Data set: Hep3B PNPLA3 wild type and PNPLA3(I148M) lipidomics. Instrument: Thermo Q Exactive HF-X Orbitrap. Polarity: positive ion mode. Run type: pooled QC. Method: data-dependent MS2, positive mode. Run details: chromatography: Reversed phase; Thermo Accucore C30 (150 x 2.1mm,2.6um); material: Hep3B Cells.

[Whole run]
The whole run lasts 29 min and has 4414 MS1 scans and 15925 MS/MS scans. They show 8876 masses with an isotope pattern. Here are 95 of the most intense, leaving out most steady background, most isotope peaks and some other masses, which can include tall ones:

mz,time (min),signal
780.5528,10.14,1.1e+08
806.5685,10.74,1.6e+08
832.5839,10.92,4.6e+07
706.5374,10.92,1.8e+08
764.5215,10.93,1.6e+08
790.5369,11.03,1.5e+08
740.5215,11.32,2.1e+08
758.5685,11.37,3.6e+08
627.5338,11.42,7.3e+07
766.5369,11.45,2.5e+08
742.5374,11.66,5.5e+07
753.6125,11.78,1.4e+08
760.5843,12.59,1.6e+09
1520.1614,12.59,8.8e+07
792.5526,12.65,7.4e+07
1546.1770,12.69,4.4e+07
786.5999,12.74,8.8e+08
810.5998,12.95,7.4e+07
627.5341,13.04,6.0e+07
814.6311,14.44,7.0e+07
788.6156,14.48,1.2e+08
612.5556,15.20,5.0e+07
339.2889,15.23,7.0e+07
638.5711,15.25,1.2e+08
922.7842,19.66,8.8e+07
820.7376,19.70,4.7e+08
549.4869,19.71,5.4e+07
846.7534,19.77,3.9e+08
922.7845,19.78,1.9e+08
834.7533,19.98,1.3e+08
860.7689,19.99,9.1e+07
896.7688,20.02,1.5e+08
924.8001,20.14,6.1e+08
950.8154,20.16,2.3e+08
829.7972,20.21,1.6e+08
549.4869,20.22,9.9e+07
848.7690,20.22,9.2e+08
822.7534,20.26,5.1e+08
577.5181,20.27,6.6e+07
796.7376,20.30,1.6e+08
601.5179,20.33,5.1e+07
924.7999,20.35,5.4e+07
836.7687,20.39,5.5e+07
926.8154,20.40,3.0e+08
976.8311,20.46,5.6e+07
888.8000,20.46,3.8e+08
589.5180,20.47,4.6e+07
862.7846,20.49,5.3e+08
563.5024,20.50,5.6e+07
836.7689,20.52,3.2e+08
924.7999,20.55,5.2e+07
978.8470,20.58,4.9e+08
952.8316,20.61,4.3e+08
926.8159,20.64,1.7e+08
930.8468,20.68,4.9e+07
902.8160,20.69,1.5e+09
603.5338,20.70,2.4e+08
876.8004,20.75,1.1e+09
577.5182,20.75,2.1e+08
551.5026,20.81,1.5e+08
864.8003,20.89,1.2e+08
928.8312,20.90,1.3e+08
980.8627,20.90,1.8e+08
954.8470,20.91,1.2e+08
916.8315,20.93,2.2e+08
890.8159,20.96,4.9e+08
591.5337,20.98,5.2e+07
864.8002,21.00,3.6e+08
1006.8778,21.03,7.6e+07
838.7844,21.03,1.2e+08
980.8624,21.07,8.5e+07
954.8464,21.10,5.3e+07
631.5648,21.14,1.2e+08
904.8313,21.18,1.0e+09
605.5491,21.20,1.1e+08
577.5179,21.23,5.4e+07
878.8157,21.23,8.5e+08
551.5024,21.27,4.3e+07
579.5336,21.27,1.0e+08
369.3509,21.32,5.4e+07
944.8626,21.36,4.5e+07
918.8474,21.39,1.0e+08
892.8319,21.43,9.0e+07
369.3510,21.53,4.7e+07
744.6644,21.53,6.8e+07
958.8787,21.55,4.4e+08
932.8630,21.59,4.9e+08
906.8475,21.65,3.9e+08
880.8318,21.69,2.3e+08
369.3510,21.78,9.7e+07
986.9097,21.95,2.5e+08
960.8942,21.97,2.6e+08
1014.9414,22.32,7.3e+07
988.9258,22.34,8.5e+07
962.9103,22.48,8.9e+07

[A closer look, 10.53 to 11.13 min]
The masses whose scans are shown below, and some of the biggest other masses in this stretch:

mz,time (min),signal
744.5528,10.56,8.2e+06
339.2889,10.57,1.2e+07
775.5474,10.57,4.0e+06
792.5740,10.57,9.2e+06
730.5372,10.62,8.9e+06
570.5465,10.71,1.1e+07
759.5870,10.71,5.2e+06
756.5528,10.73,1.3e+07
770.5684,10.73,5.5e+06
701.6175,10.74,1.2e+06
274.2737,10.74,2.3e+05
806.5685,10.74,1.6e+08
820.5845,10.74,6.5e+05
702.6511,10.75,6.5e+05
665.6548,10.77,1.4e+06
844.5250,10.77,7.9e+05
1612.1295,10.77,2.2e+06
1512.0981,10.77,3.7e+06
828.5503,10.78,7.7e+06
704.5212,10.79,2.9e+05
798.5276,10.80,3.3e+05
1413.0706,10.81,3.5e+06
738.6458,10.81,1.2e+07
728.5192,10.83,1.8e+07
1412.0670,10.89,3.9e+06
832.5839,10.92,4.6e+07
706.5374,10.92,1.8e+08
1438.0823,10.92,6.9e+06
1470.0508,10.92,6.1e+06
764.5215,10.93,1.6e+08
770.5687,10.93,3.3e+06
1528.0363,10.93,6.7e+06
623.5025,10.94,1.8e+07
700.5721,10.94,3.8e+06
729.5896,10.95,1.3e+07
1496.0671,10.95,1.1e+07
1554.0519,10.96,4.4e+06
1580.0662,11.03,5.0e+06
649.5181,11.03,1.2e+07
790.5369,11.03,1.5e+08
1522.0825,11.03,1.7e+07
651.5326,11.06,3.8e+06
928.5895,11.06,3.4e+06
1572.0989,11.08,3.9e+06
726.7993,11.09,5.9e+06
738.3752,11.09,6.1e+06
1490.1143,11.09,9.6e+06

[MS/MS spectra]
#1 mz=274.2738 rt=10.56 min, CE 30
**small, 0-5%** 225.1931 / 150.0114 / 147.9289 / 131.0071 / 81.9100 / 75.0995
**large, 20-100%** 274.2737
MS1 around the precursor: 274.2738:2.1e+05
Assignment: Ion formula probably C16H36NO2+.

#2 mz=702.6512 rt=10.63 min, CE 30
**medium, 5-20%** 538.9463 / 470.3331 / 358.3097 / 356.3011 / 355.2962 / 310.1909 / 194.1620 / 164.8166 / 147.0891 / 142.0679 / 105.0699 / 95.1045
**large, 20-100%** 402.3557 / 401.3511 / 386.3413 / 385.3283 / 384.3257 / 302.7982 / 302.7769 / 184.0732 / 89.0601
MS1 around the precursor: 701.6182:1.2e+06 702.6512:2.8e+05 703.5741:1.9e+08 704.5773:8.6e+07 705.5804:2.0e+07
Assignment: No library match. No confident formula. The spectrum may be mixed.

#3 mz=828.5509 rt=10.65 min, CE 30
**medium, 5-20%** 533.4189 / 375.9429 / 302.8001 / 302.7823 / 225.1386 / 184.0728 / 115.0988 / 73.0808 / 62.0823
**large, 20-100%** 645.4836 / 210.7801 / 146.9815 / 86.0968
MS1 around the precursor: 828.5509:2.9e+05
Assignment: Ion formula probably C46H80NNaO8P+. A better scan would help confirm this. Some main peaks are unassigned, so the spectrum may be mixed.

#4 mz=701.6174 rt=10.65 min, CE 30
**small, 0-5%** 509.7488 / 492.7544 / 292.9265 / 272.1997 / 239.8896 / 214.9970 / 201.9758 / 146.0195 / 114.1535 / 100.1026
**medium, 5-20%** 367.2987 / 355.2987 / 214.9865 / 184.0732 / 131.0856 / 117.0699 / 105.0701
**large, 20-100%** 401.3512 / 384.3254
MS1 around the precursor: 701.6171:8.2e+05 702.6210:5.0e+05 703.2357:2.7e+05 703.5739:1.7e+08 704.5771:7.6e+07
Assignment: Ion formula probably C44H81N2O4+.

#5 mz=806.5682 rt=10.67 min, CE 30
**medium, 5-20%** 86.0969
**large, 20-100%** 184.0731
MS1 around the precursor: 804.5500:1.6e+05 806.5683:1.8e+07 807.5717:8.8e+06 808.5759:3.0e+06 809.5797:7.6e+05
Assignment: [M+H]+ of PC 38:6, C46H80NO8P. Confidence 0.97.
Peak formulas, by exact mass:
86.0969 C5H12N+
184.0731 C5H15NO4P+

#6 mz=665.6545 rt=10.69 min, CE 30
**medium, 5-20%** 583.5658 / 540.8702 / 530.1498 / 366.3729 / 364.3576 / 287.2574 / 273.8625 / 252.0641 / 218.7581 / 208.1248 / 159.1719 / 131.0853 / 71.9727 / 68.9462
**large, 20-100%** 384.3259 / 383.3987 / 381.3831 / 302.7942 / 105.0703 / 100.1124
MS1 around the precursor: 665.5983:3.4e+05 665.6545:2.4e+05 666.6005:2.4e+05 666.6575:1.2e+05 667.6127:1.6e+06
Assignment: Ion formula probably C42H85N2O3+. The spectrum may be mixed.

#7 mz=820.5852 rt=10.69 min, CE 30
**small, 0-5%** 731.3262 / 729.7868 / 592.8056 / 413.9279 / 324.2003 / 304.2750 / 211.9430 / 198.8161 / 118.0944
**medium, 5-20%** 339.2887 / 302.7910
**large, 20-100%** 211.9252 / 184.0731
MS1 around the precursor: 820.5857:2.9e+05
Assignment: Level 4: C47H83NO8P+.
Peak formulas, by exact mass:
184.0731 C5H15NO4P+

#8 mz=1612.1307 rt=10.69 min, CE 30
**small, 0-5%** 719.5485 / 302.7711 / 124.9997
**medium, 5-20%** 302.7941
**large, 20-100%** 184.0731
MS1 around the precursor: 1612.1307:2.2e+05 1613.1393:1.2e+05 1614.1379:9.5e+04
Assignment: Appears at about the same time as scan 5, and together they fit one molecule, C46H80NO8P, as [M+H]+ there and [2M+H]+ here. Likely the lipid PC 38:6 (C46H80NO8P, [2M+H]+). Another ion of the same compound would help confirm this. Confidence 0.85.
Peak formulas, by exact mass:
184.0731 C5H15NO4P+

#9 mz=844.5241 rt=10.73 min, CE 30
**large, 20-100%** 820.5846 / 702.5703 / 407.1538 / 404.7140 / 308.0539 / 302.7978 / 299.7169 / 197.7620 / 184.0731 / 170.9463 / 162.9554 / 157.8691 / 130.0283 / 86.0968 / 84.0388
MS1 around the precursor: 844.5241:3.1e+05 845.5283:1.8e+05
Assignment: Comes out with scan 5, and the two masses fit one molecule, C46H80NO8P, as [M+H]+ there and [M+K]+ here. So this ion is probably C46H80KNO8P+.

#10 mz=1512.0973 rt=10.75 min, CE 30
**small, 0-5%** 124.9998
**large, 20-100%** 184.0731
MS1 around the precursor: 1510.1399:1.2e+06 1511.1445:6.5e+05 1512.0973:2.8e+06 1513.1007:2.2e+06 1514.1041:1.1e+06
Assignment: Likely the lipid PC 34:3 (C42H78NO8P, [2M+H]+). Another ion of the same compound would help confirm this. Confidence 0.88.
Peak formulas, by exact mass:
184.0731 C5H15NO4P+

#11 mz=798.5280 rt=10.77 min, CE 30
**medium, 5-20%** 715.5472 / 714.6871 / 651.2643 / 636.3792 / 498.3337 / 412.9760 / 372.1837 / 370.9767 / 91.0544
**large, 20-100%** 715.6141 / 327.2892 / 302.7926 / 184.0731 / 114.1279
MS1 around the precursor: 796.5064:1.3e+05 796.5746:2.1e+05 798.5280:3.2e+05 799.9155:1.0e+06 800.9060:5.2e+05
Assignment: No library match. No confident formula.

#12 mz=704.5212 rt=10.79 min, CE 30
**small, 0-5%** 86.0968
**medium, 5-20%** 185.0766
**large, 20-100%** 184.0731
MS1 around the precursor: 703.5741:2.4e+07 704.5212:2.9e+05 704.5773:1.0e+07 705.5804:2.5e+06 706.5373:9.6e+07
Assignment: Likely formula C38H74NO8P ([M+H]+, ion C38H75NO8P+). Confidence 0.96. Likely class: Glycerophospholipids.
Peak formulas, by exact mass:
184.0731 C5H15NO4P+

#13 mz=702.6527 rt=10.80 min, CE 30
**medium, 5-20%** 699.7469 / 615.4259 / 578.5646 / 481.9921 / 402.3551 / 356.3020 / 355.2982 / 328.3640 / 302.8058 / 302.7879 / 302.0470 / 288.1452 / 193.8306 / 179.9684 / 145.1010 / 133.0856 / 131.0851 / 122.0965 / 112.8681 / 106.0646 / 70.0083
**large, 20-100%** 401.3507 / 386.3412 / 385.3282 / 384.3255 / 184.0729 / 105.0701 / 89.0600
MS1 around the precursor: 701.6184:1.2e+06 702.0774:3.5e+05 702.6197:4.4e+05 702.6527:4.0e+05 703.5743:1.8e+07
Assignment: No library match. No confident formula. The spectrum may be mixed.

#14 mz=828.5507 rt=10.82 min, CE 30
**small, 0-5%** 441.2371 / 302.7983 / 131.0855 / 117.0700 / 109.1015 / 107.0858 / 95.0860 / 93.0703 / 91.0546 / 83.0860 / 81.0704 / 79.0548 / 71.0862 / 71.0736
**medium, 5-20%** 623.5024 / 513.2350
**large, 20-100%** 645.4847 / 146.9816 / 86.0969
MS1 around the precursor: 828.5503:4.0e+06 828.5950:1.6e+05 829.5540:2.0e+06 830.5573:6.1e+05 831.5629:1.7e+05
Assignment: Likely formula C46H80NO8P ([M+Na]+, ion C46H80NNaO8P+). Confidence 0.88. Likely class: Glycerophospholipids.
Peak formulas, by exact mass:
86.0969 C5H12N+
93.0703 C7H9+
95.0860 C7H11+
146.9816 C2H5NaO4P+
645.4847 C34H71NaO7P+

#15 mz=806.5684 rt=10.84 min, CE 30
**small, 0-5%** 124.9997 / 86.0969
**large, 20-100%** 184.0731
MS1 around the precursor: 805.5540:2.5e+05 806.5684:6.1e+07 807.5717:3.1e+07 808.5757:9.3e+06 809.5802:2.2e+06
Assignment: [M+H]+ of PC 38:6, C46H80NO8P. Confidence 0.97.
Peak formulas, by exact mass:
86.0969 C5H12N+
184.0731 C5H15NO4P+

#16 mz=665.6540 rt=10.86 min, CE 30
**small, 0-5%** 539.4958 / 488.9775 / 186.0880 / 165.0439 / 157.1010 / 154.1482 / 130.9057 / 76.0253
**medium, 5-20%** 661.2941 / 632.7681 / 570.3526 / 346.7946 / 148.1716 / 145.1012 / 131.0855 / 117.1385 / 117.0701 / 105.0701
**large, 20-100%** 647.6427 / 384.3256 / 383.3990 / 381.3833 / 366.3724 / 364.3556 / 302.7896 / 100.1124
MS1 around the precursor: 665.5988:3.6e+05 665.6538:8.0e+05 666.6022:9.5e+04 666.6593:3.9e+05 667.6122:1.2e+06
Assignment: Likely formula C42H84N2O3 ([M+H]+, ion C42H85N2O3+).

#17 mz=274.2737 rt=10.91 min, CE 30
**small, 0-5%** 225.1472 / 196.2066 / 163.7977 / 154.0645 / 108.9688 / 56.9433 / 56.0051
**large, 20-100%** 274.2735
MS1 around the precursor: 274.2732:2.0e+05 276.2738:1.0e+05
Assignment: Ion formula probably C16H36NO2+.

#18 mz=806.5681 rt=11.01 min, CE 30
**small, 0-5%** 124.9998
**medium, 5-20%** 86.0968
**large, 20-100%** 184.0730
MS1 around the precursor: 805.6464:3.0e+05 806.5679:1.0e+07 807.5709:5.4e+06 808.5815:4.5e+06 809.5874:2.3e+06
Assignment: [M+H]+ of PC 38:6, C46H80NO8P. Confidence 0.97.
Peak formulas, by exact mass:
86.0968 C5H12N+
184.0730 C5H15NO4P+

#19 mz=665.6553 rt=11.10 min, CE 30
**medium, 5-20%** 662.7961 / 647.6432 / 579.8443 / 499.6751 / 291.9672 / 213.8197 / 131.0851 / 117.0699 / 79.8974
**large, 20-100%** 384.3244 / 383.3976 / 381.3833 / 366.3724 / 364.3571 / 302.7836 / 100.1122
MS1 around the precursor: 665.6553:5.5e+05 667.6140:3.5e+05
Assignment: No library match. No confident formula.

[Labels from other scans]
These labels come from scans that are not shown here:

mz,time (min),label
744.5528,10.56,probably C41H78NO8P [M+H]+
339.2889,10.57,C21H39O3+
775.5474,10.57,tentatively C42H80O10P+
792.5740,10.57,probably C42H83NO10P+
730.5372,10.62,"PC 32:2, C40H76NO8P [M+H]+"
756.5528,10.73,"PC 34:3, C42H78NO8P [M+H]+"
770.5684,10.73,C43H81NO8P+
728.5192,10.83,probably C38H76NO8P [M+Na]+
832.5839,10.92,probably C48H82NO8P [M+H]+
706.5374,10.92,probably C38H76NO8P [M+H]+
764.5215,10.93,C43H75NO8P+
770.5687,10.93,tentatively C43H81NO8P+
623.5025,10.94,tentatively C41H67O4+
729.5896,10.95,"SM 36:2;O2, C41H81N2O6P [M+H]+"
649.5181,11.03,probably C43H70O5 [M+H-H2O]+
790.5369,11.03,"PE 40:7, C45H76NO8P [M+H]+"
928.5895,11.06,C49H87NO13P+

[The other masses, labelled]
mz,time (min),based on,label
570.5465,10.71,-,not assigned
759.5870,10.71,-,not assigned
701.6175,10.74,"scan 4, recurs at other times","tentatively C44H81N2O4+ (perhaps background, or a peak's tail)"
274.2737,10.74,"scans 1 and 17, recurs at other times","tentatively C16H36NO2+ (perhaps background, or a peak's tail)"
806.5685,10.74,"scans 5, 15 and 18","PC 38:6, C46H80NO8P [M+H]+"
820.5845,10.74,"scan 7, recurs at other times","C47H83NO8P+ (perhaps background, or a peak's tail)"
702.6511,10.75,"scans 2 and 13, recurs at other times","not assigned (perhaps background, or a peak's tail)"
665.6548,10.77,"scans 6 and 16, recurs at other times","probably C42H84N2O3 [M+H]+ (perhaps background, or a peak's tail)"
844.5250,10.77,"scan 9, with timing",probably [M+K]+ of the molecule that gives 806.5685 (PC 38:6)
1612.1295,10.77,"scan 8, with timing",probably [2M+H]+ of the molecule that gives 806.5685 (PC 38:6)
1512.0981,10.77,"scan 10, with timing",probably [2M+H]+ of the molecule that gives 756.5528 (PC 34:3)
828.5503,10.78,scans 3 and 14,probably C46H80NO8P [M+Na]+
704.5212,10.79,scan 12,probably C38H74NO8P [M+H]+
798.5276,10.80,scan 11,not assigned
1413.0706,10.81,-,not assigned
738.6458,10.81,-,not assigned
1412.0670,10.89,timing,probably [2M+H]+ of the molecule that gives 706.5374 (C38H76NO8P)
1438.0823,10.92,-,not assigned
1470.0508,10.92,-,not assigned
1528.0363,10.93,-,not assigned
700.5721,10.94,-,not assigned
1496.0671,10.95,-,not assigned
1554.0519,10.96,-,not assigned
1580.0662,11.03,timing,probably [2M+H]+ of the molecule that gives 790.5369 (PE 40:7)
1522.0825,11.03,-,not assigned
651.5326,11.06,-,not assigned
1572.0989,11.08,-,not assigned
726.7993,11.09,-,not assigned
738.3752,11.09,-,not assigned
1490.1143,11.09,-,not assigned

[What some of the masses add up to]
- At 10.73 min, 2 masses probably come from one molecule, PC 34:3 (C42H78NO8P): 756.5528 [M+H]+ and 1512.0981 [2M+H]+.
- At 10.74 min, 3 masses probably come from one molecule, PC 38:6 (C46H80NO8P): 806.5685 [M+H]+, 844.5250 [M+K]+ and 1612.1295 [2M+H]+.
- At 10.92 min, 2 masses probably come from one molecule, C38H76NO8P: 706.5374 [M+H]+ and 1412.0670 [2M+H]+.
- At 11.03 min, 2 masses probably come from one molecule, PE 40:7 (C45H76NO8P): 790.5369 [M+H]+ and 1580.0662 [2M+H]+.